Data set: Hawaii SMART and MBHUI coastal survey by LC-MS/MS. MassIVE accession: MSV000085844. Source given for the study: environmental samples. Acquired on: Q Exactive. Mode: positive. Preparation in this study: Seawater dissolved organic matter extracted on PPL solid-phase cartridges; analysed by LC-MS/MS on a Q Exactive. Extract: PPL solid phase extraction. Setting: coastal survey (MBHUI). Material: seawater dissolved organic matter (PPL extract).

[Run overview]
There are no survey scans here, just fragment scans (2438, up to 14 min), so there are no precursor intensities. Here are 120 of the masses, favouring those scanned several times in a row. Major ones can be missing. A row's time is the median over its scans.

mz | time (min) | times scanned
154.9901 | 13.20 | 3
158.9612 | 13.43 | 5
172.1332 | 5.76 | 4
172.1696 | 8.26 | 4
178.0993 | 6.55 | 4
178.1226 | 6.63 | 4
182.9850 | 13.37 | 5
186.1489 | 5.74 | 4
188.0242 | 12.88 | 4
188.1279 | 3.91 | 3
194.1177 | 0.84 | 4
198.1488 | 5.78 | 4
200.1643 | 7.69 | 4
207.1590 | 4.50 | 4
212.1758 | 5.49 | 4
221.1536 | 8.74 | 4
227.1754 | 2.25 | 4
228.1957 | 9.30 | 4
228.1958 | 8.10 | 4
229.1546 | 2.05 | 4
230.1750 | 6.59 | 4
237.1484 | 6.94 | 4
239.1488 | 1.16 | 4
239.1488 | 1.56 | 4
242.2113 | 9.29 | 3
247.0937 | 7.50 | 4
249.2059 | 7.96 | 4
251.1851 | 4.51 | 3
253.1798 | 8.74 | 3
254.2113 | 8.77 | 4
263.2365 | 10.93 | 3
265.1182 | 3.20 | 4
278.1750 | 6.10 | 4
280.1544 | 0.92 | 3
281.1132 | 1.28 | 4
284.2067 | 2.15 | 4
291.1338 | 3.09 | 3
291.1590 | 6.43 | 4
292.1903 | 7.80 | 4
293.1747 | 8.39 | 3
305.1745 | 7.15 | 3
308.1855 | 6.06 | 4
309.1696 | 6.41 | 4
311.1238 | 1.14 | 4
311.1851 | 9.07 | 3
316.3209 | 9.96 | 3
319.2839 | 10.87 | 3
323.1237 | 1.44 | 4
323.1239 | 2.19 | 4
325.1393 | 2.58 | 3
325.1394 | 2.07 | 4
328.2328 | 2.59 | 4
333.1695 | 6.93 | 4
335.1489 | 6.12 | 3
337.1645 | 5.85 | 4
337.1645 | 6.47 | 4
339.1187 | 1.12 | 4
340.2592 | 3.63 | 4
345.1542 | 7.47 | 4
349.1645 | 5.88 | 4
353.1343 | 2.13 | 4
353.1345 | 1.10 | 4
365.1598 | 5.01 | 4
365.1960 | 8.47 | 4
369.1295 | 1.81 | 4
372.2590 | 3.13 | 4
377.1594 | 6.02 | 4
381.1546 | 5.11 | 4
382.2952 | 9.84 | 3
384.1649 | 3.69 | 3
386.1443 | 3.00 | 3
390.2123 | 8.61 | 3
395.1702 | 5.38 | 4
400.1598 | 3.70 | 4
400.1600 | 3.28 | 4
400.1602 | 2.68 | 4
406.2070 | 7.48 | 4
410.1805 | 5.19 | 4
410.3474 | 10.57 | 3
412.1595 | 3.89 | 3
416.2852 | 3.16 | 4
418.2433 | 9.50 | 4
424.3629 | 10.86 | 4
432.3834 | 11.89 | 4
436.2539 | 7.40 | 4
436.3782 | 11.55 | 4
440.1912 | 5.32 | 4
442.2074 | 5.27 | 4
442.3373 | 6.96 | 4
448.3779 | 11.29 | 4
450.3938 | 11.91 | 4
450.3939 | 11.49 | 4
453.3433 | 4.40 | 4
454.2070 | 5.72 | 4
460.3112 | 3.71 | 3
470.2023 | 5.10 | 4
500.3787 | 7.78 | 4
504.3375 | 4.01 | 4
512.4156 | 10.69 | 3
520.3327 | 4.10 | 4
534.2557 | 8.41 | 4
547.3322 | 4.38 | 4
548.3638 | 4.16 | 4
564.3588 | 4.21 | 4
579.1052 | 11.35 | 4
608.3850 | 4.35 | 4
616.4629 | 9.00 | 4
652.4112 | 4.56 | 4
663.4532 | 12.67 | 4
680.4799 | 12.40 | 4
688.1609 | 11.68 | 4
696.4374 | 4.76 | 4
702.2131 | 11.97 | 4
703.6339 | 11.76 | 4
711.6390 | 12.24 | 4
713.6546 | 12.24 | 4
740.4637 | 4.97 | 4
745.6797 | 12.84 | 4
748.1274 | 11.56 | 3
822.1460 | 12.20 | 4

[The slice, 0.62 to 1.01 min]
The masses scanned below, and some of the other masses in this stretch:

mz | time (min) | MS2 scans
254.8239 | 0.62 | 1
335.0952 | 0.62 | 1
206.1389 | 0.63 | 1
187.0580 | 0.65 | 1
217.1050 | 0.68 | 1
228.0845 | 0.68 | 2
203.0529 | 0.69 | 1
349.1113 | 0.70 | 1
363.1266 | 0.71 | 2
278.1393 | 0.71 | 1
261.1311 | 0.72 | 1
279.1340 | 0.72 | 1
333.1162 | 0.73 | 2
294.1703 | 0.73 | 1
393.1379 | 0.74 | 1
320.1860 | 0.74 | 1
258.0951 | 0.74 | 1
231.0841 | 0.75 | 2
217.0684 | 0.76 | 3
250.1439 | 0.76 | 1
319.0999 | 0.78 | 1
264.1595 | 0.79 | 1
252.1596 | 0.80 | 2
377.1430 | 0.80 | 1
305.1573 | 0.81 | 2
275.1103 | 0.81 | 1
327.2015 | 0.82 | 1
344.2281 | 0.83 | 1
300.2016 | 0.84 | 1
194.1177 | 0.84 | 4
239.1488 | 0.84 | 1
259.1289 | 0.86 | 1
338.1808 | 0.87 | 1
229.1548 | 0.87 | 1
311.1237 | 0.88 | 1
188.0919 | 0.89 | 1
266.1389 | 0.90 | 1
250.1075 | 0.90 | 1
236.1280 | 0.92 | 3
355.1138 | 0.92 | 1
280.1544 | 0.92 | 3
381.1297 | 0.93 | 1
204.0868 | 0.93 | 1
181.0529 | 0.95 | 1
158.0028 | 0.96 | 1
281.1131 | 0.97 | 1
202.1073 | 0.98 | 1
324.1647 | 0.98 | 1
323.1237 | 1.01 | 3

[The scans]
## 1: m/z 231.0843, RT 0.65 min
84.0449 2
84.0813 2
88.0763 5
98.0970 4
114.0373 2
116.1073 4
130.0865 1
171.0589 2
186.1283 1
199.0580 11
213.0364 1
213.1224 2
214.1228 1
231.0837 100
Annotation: Likely inorganic or metal-containing ion. A better scan would help confirm this. Confidence 0.77.

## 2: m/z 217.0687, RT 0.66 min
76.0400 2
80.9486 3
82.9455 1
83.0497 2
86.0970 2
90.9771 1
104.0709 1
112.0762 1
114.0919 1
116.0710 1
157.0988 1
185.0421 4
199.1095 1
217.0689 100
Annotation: Likely inorganic or metal-containing ion. A better scan would help confirm this. Confidence 0.78.

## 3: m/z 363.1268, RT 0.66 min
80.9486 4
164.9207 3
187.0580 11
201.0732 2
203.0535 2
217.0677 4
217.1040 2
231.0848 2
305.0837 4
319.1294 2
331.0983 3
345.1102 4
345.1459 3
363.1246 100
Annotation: Precursor loses C5H8O4 to 231.0848. No formula scored well. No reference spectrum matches.

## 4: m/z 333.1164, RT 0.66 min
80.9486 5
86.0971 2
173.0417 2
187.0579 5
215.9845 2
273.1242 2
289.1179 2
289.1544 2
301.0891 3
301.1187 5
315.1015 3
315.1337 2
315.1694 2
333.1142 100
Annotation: Likely calcium adduct ion: CaC12H25N2O4S+. Confidence 0.61.

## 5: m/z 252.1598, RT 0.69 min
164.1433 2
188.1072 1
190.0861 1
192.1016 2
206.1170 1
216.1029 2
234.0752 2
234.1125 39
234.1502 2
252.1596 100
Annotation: Ion formula probably C14H22NO3+.

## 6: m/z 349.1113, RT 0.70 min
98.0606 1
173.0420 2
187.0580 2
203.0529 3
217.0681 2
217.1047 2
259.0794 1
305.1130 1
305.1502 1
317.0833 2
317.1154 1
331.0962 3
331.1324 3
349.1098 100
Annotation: Precursor loses C6H10O4 to 203.0529, C6H10O5 to 187.0580. Small ions: 98.0606 C5H8NO+. No formula scored well. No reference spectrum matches.

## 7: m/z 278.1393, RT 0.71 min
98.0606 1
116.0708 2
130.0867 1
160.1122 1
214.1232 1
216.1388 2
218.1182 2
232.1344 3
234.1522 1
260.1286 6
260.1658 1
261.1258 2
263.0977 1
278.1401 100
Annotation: Ion formula probably C15H20NO4+. Confidence 0.76.
Assigned peaks:
98.0606: C5H8NO+ (loss of C10H12O3)
116.0708: C5H10NO2+ (loss of C10H10O2)
130.0867: C6H12NO2+ (loss of C9H8O2)
160.1122: C11H14N+ (loss of C4H6O4)
214.1232: C14H16NO+ (loss of CH2O2 + H2O)
216.1388: C14H18NO+ (loss of CH2O3)
218.1182: C13H16NO2+ (loss of C2H4O2)
232.1344: C14H18NO2+ (loss of CH2O2)
260.1286: C15H18NO3+ (loss of H2O)
278.1401: C15H20NO4+ (precursor)

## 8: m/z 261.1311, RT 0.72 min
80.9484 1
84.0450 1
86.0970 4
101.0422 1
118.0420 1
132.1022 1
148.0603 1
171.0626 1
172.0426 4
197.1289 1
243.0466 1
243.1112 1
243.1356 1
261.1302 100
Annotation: Likely inorganic or metal-containing ion. A better scan would help confirm this. Confidence 0.78.

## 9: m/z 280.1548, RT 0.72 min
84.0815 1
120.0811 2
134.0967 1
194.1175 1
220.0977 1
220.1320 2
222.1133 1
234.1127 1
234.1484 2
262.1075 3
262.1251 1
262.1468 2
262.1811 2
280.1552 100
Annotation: Ion formula probably C15H22NO4+. A better scan would help confirm this. Confidence 0.72.
Assigned peaks:
84.0815: C5H10N+ (loss of C10H12O4)
120.0811: C8H10N+ (loss of C7H12O4)
134.0967: C9H12N+ (loss of C6H10O4)
194.1175: C11H16NO2+ (loss of C4H6O2)
220.0977: C12H14NO3+ (loss of C3H8O)
222.1133: C12H16NO3+ (loss of C3H6O)
234.1127: C13H16NO3+ (loss of C2H6O)
234.1484: C14H20NO2+ (loss of CH2O2)
280.1552: C15H22NO4+ (precursor)

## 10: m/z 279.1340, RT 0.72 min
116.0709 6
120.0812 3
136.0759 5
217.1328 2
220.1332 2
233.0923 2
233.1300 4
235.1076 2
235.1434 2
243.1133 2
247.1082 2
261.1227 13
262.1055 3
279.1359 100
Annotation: Ion formula C14H19N2O4+; adduct and structure open.

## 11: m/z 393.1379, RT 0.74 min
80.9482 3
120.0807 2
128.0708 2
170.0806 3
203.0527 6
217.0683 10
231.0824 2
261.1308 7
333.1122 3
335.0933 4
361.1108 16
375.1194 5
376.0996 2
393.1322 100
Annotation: Small ions: 128.0708 C6H10NO2+, 120.0807 C8H10N+. No formula scored well. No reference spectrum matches.

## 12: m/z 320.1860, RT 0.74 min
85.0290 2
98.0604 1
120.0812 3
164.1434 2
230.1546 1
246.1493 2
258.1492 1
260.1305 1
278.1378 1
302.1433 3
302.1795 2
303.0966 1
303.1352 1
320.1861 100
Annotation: Ion formula probably C18H26NO4+. Confidence 0.58.
Assigned peaks:
85.0290: C4H5O2+
98.0604: C5H8NO+
120.0812: C8H10N+
164.1434: C11H18N+ (loss of C7H8O4)
230.1546: C15H20NO+ (loss of C3H6O3)
246.1493: C15H20NO2+ (loss of C3H6O2)
258.1492: C16H20NO2+ (loss of C2H6O2)
320.1861: C18H26NO4+ (precursor)

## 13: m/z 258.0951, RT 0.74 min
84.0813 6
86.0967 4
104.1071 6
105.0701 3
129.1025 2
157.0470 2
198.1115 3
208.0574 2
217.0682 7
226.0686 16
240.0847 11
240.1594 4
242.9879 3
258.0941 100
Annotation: Ion formula probably C9H17NNaO6+. A better scan would help confirm this. Confidence 0.57.
Ranked candidates for C9H17NO6 [M+Na]+:
Methyl 2-acetamido-2-deoxy-glucopyranoside, COC1OC(CO)C(O)C(O)C1NC(C)=O, p=0.10
COC1C(O)C(CO)OC(O)C1NC(C)=O, p=0.04
other, p=0.86
Assigned peaks:
84.0813: C5H10N+ (loss of C4H7NaO6)
86.0967: C5H12N+ (loss of C4H5NaO6)
104.1071: C5H14NO+ (loss of C4H3NaO5)
105.0701: C8H9+
157.0470: C5H10NaO4+ (loss of C4H7NO2)
217.0682: C7H14NaO6+ (loss of C2H3N)
226.0686: C8H13NNaO5+ (loss of CH4O)
240.0847: C9H15NNaO5+ (loss of H2O)
258.0941: C9H17NNaO6+ (precursor)

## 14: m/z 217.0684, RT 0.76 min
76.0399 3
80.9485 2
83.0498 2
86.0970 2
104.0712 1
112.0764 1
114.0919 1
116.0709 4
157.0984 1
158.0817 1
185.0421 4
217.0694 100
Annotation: Precursor loses CH4O to 185.0421. Small ions: 112.0764 C6H10NO+, 76.0399 C2H6NO2+. No formula scored well. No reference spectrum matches.

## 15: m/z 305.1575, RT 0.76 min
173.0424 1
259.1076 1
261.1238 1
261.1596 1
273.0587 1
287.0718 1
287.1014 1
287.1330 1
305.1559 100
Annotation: Ion formula probably C12H26NaO7+. Another ion of the same compound would help confirm this.

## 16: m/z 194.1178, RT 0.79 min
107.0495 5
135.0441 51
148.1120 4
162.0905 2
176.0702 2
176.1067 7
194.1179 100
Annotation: Likely formula C11H15NO2 ([M+H]+, ion C11H16NO2+). Confidence 0.86.
Ranked candidates for C11H15NO2 [M+H]+:
2-phenyl-2-(propylamino)acetic acid, CCCNC(C(=O)O)c1ccccc1, p=0.07
2-phenyl-2-(trimethylazaniumyl)acetate, C[N+](C)(C)C(C(=O)[O-])c1ccccc1, p=0.07
other, p=0.86
Assigned peaks:
107.0495: C7H7O+ (loss of C4H9NO)
135.0441: C8H7O2+ (loss of C3H9N)
148.1120: C10H14N+ (loss of CH2O2)
176.1067: C11H14NO+ (loss of H2O)
194.1179: C11H16NO2+ (precursor)

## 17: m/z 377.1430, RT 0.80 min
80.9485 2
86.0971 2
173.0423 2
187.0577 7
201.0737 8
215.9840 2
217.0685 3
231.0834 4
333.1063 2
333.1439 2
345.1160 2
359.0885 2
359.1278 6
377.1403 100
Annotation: Small ions: 86.0971 C5H12N+. No formula scored well. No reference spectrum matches.

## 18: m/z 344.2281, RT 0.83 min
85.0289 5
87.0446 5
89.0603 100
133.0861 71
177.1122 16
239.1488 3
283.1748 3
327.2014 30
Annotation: C14H30O8, seen as [M+NH4]+; assigned to heptaethylene glycol, OCCOCCOCCOCCOCCOCCOCCO. Confidence 0.95. Class: Organooxygen compounds.
Ranked candidates for C14H30O8 [M+NH4]+:
heptaethylene glycol, OCCOCCOCCOCCOCCOCCOCCO, p=0.95
other, p=0.05
Assigned peaks:
85.0289: C4H5O2+
87.0446: C4H7O2+
89.0603: C4H9O2+ from *CCOCCO
133.0861: C6H13O3+ from *CCOCCOCCO
177.1122: C8H17O4+ from *CCOCCOCCOCCO
327.2014: C14H31O8+ (loss of NH3)

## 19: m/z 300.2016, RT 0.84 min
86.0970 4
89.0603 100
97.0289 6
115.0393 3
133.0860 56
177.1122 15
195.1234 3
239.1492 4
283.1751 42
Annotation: C12H26O7, seen as [M+NH4]+; assigned to Hexaethylene glycol, OCCOCCOCCOCCOCCOCCO. Confidence 0.94. Class: Organooxygen compounds.
Ranked candidates for C12H26O7 [M+NH4]+:
Hexaethylene glycol, OCCOCCOCCOCCOCCOCCO, p=0.94
other, p=0.06
Assigned peaks:
89.0603: C4H9O2+ from *CCOCCO
97.0289: C5H5O2+
133.0860: C6H13O3+ from *CCOCCOCCO
283.1751: C12H27O7+ (loss of NH3)

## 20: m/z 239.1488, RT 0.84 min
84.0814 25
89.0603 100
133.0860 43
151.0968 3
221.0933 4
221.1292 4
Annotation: Small ions: 133.0860 C6H13O3+, 89.0603 C4H9O2+, 84.0814 C5H10N+. No formula scored well. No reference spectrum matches.

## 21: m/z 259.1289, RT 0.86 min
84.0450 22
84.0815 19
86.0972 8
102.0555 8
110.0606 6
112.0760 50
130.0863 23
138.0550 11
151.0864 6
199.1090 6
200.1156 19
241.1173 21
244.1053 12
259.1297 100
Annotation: Likely formula C11H18N2O5 ([M+H]+, ion C11H19N2O5+). Confidence 0.82. Class: Carboxylic acids and derivatives.
Assigned peaks:
84.0450: C4H6NO+ (loss of C7H13NO4)
84.0815: C5H10N+ (loss of C6H9NO5)
86.0972: C5H12N+ (loss of C6H7NO5)
102.0555: C4H8NO2+ (loss of C7H11NO3)
110.0606: C6H8NO+ (loss of C5H11NO4)
112.0760: C6H10NO+ (loss of C5H9NO4)
130.0863: C6H12NO2+ (loss of C5H7NO3)
138.0550: C7H8NO2+ (loss of C4H11NO3)
151.0864: C8H11N2O+ (loss of C3H8O4)
199.1090: C9H15N2O3+ (loss of C2H4O2)
244.1053: C10H16N2O5+•
259.1297: C11H19N2O5+ (precursor)

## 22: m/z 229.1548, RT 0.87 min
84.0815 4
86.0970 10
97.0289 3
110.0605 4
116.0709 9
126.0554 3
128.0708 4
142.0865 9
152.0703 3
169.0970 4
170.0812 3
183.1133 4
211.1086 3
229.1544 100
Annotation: Ion formula probably C11H21N2O3+. The call may need more than this one scan. Confidence 0.75.
Ranked candidates for C11H20N2O3 [M+H]+:
H-Ile-Pro-OH, CCC(C)C(N)C(=O)N1CCCC1C(=O)O, p=0.10
Leucylproline, CC(C)CC(N)C(=O)N1CCCC1C(=O)O, p=0.07
other, p=0.83
Assigned peaks:
84.0815: C5H10N+ (loss of C6H11NO3)
86.0970: C5H12N+ (loss of C6H9NO3)
97.0289: C5H5O2+ (loss of C6H16N2O)
110.0605: C6H8NO+ (loss of C5H13NO2)
116.0709: C5H10NO2+ (loss of C6H11NO)
126.0554: C6H8NO2+ (loss of C5H13NO)
128.0708: C6H10NO2+ (loss of C5H11NO)
142.0865: C7H12NO2+ (loss of C4H9NO)
152.0703: C8H10NO2+
169.0970: C8H13N2O2+ (loss of C3H8O)
170.0812: C8H12NO3+ (loss of C3H9N)
183.1133: C9H15N2O2+ (loss of C2H6O)
229.1544: C11H21N2O3+ (precursor)

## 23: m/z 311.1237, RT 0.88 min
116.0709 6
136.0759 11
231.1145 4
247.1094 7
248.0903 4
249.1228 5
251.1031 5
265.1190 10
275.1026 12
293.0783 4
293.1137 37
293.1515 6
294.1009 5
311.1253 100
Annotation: Likely formula C14H18N2O6 ([M+H]+, ion C14H19N2O6+). Confidence 0.84.
Ranked candidates for C14H18N2O6 [M+H]+:
O=C(O)CCCCN=CC=C1C=C(C(=O)O)NC(C(=O)O)C1, p=0.42
Glutamyltyrosine, NC(CCC(=O)NC(Cc1ccc(O)cc1)C(=O)O)C(=O)O, p=0.07
tyrosylglutamic acid, NC(Cc1ccc(O)cc1)C(=O)NC(CCC(=O)O)C(=O)O, p=0.03
other, p=0.48
Assigned peaks:
116.0709: C5H10NO2+ (loss of C9H9NO4)
136.0759: C8H10NO+ (loss of C6H9NO5)
251.1031: C12H15N2O4+ (loss of C2H4O2)
265.1190: C13H17N2O4+ (loss of CH2O2)
275.1026: C14H15N2O4+ (loss of 2 H2O)
293.1137: C14H17N2O5+ (loss of H2O)
311.1253: C14H19N2O6+ (precursor)

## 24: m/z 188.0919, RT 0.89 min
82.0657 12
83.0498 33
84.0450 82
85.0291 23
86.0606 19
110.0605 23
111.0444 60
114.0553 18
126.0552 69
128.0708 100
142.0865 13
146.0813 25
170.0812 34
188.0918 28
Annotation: Ion formula C8H14NO4+; adduct and structure open. Confidence 1.00.
Assigned peaks:
82.0657: C5H8N+ (loss of C3H6O4)
83.0498: C5H7O+ (loss of C3H7NO3)
84.0450: C4H6NO+ (loss of C4H8O3)
85.0291: C4H5O2+ (loss of C4H9NO2)
86.0606: C4H8NO+ (loss of C4H6O3)
110.0605: C6H8NO+ (loss of C2H6O3)
111.0444: C6H7O2+ (loss of C2H7NO2)
114.0553: C5H8NO2+ (loss of C3H6O2)
126.0552: C6H8NO2+ (loss of C2H6O2)
128.0708: C6H10NO2+ (loss of C2H4O2)
142.0865: C7H12NO2+ (loss of CH2O2)
146.0813: C6H12NO3+ (loss of C2H2O)
170.0812: C8H12NO3+ (loss of H2O)
188.0918: C8H14NO4+ (precursor)

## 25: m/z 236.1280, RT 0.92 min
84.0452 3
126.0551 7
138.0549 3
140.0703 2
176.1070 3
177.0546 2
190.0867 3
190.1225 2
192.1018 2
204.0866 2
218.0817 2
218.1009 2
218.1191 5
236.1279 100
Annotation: Ion formula C13H18NO3+; adduct and structure open. Confidence 0.99.
Assigned peaks:
84.0452: C4H6NO+ (loss of C9H12O2)
126.0551: C6H8NO2+ (loss of C7H10O)
138.0549: C7H8NO2+ (loss of C6H10O)
140.0703: C7H10NO2+ (loss of C6H8O)
176.1070: C11H14NO+ (loss of C2H4O2)
177.0546: C10H9O3+ (loss of C3H9N)
190.0867: C11H12NO2+ (loss of C2H6O)
190.1225: C12H16NO+ (loss of CH2O2)
192.1018: C11H14NO2+ (loss of C2H4O)
236.1279: C13H18NO3+ (precursor)

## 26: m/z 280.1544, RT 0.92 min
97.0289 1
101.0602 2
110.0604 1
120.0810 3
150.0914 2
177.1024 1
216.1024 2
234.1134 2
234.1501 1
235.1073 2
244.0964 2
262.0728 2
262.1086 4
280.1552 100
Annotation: Ion formula probably C15H22NO4+. Confidence 0.87.
Assigned peaks:
97.0289: C5H5O2+ (loss of C10H17NO2)
101.0602: C5H9O2+ (loss of C10H13NO2)
110.0604: C6H8NO+ (loss of C9H14O3)
120.0810: C8H10N+ (loss of C7H12O4)
150.0914: C9H12NO+ (loss of C6H10O3)
216.1024: C13H14NO2+
234.1134: C13H16NO3+ (loss of C2H6O)
234.1501: C14H20NO2+ (loss of CH2O2)
280.1552: C15H22NO4+ (precursor)

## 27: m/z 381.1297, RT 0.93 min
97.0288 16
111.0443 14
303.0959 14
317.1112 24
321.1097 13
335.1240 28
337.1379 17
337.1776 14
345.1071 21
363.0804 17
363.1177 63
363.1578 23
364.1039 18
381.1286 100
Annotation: Precursor loses NH3 to 364.1039, C2H4O2 to 321.1097. Small ions: 111.0443 C6H7O2+, 97.0288 C5H5O2+. No formula scored well. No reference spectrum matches.

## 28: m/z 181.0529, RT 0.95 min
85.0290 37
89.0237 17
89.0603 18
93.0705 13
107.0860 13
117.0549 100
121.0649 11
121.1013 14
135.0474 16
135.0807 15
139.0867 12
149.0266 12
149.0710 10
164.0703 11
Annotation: Likely formula C6H12O4S ([M+H]+, ion C6H13O4S+). Confidence 0.88.
Assigned peaks:
85.0290: C4H5O2+
89.0237: C3H5O3+ (loss of C3H8OS)
89.0603: C4H9O2+ (loss of C2H4O2S)
117.0549: C5H9O3+ (loss of CH4OS)
135.0474: C5H11O2S+ (loss of CH2O2)
149.0266: C5H9O3S+ (loss of CH4O)

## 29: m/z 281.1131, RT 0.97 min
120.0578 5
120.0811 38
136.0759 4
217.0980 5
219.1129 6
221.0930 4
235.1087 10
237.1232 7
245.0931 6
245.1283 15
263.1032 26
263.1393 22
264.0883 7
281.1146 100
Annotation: Likely formula C13H16N2O5 ([M+H]+, ion C13H17N2O5+). Confidence 0.86.
Assigned peaks:
120.0578: C8H8O+•
120.0811: C8H10N+ (loss of C5H7NO5)
136.0759: C8H10NO+ (loss of C5H7NO4)
217.0980: C12H13N2O2+ (loss of CH2O2 + H2O)
219.1129: C12H15N2O2+ (loss of CH2O3)
221.0930: C11H13N2O3+ (loss of C2H4O2)
235.1087: C12H15N2O3+ (loss of CH2O2)
237.1232: C12H17N2O3+ (loss of CO2)
245.0931: C13H13N2O3+ (loss of 2 H2O)
263.1032: C13H15N2O4+ (loss of H2O)
281.1146: C13H17N2O5+ (precursor)

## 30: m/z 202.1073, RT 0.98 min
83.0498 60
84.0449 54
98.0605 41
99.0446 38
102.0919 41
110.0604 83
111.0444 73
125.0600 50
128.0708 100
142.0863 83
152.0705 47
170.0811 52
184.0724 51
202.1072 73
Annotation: Precursor ion composition C9H16NO4+; no structure assigned.
Assigned peaks:
83.0498: C5H7O+ (loss of C4H9NO3)
84.0449: C4H6NO+ (loss of C5H10O3)
98.0605: C5H8NO+ (loss of C4H8O3)
99.0446: C5H7O2+ (loss of C4H9NO2)
102.0919: C5H12NO+ (loss of C4H4O3)
110.0604: C6H8NO+ (loss of C3H8O3)
111.0444: C6H7O2+ (loss of C3H9NO2)
125.0600: C7H9O2+ (loss of C2H7NO2)
128.0708: C6H10NO2+ (loss of C3H6O2)
142.0863: C7H12NO2+ (loss of C2H4O2)
152.0705: C8H10NO2+
170.0811: C8H12NO3+ (loss of CH4O)
202.1072: C9H16NO4+ (precursor)

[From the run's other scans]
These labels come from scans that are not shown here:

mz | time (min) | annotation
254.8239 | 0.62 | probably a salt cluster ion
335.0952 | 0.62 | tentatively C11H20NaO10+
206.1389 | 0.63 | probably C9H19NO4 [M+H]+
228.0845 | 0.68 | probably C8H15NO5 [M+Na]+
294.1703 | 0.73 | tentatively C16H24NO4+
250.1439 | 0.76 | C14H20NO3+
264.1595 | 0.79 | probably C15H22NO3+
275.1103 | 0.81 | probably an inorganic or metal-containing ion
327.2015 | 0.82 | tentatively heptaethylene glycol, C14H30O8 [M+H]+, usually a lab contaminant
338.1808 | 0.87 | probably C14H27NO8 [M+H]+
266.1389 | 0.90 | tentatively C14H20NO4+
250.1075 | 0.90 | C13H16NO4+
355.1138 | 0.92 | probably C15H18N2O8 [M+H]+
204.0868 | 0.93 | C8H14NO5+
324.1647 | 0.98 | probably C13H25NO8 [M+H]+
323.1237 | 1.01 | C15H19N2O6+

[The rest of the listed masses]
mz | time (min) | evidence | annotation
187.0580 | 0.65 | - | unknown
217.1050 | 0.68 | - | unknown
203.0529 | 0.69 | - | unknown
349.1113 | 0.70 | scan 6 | unknown
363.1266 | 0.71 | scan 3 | unknown
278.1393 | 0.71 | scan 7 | tentatively C15H20NO4+
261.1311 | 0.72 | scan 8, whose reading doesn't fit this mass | unknown
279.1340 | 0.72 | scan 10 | probably C14H19N2O4+
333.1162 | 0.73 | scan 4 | probably a calcium adduct ion
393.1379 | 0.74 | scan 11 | unknown
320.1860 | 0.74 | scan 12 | tentatively C18H26NO4+
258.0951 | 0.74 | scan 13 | tentatively C9H17NNaO6+
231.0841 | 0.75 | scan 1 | probably an inorganic or metal-containing ion
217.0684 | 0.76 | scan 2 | probably an inorganic or metal-containing ion
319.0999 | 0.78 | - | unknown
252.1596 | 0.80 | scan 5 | tentatively C14H22NO3+
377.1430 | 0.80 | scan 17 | unknown
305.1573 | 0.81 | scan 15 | tentatively C12H26NaO7+
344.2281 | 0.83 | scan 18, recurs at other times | heptaethylene glycol, C14H30O8 [M+NH4]+, usually a lab contaminant (perhaps background, or a peak's tail)
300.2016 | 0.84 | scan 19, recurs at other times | Hexaethylene glycol, C12H26O7 [M+NH4]+, usually a lab contaminant (perhaps background, or a peak's tail)
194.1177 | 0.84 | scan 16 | probably C11H15NO2 [M+H]+
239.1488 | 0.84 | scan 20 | unknown
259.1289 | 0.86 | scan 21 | probably C11H18N2O5 [M+H]+
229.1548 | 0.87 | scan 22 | tentatively C11H21N2O3+
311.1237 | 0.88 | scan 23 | probably C14H18N2O6 [M+H]+
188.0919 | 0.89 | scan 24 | C8H14NO4+
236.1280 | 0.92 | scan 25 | C13H18NO3+
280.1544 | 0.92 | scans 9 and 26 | tentatively C15H22NO4+
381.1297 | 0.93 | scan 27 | unknown
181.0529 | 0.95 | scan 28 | probably C6H12O4S [M+H]+
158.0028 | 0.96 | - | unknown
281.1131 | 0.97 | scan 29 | probably C13H16N2O5 [M+H]+
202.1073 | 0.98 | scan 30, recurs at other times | C9H16NO4+ (perhaps background, or a peak's tail)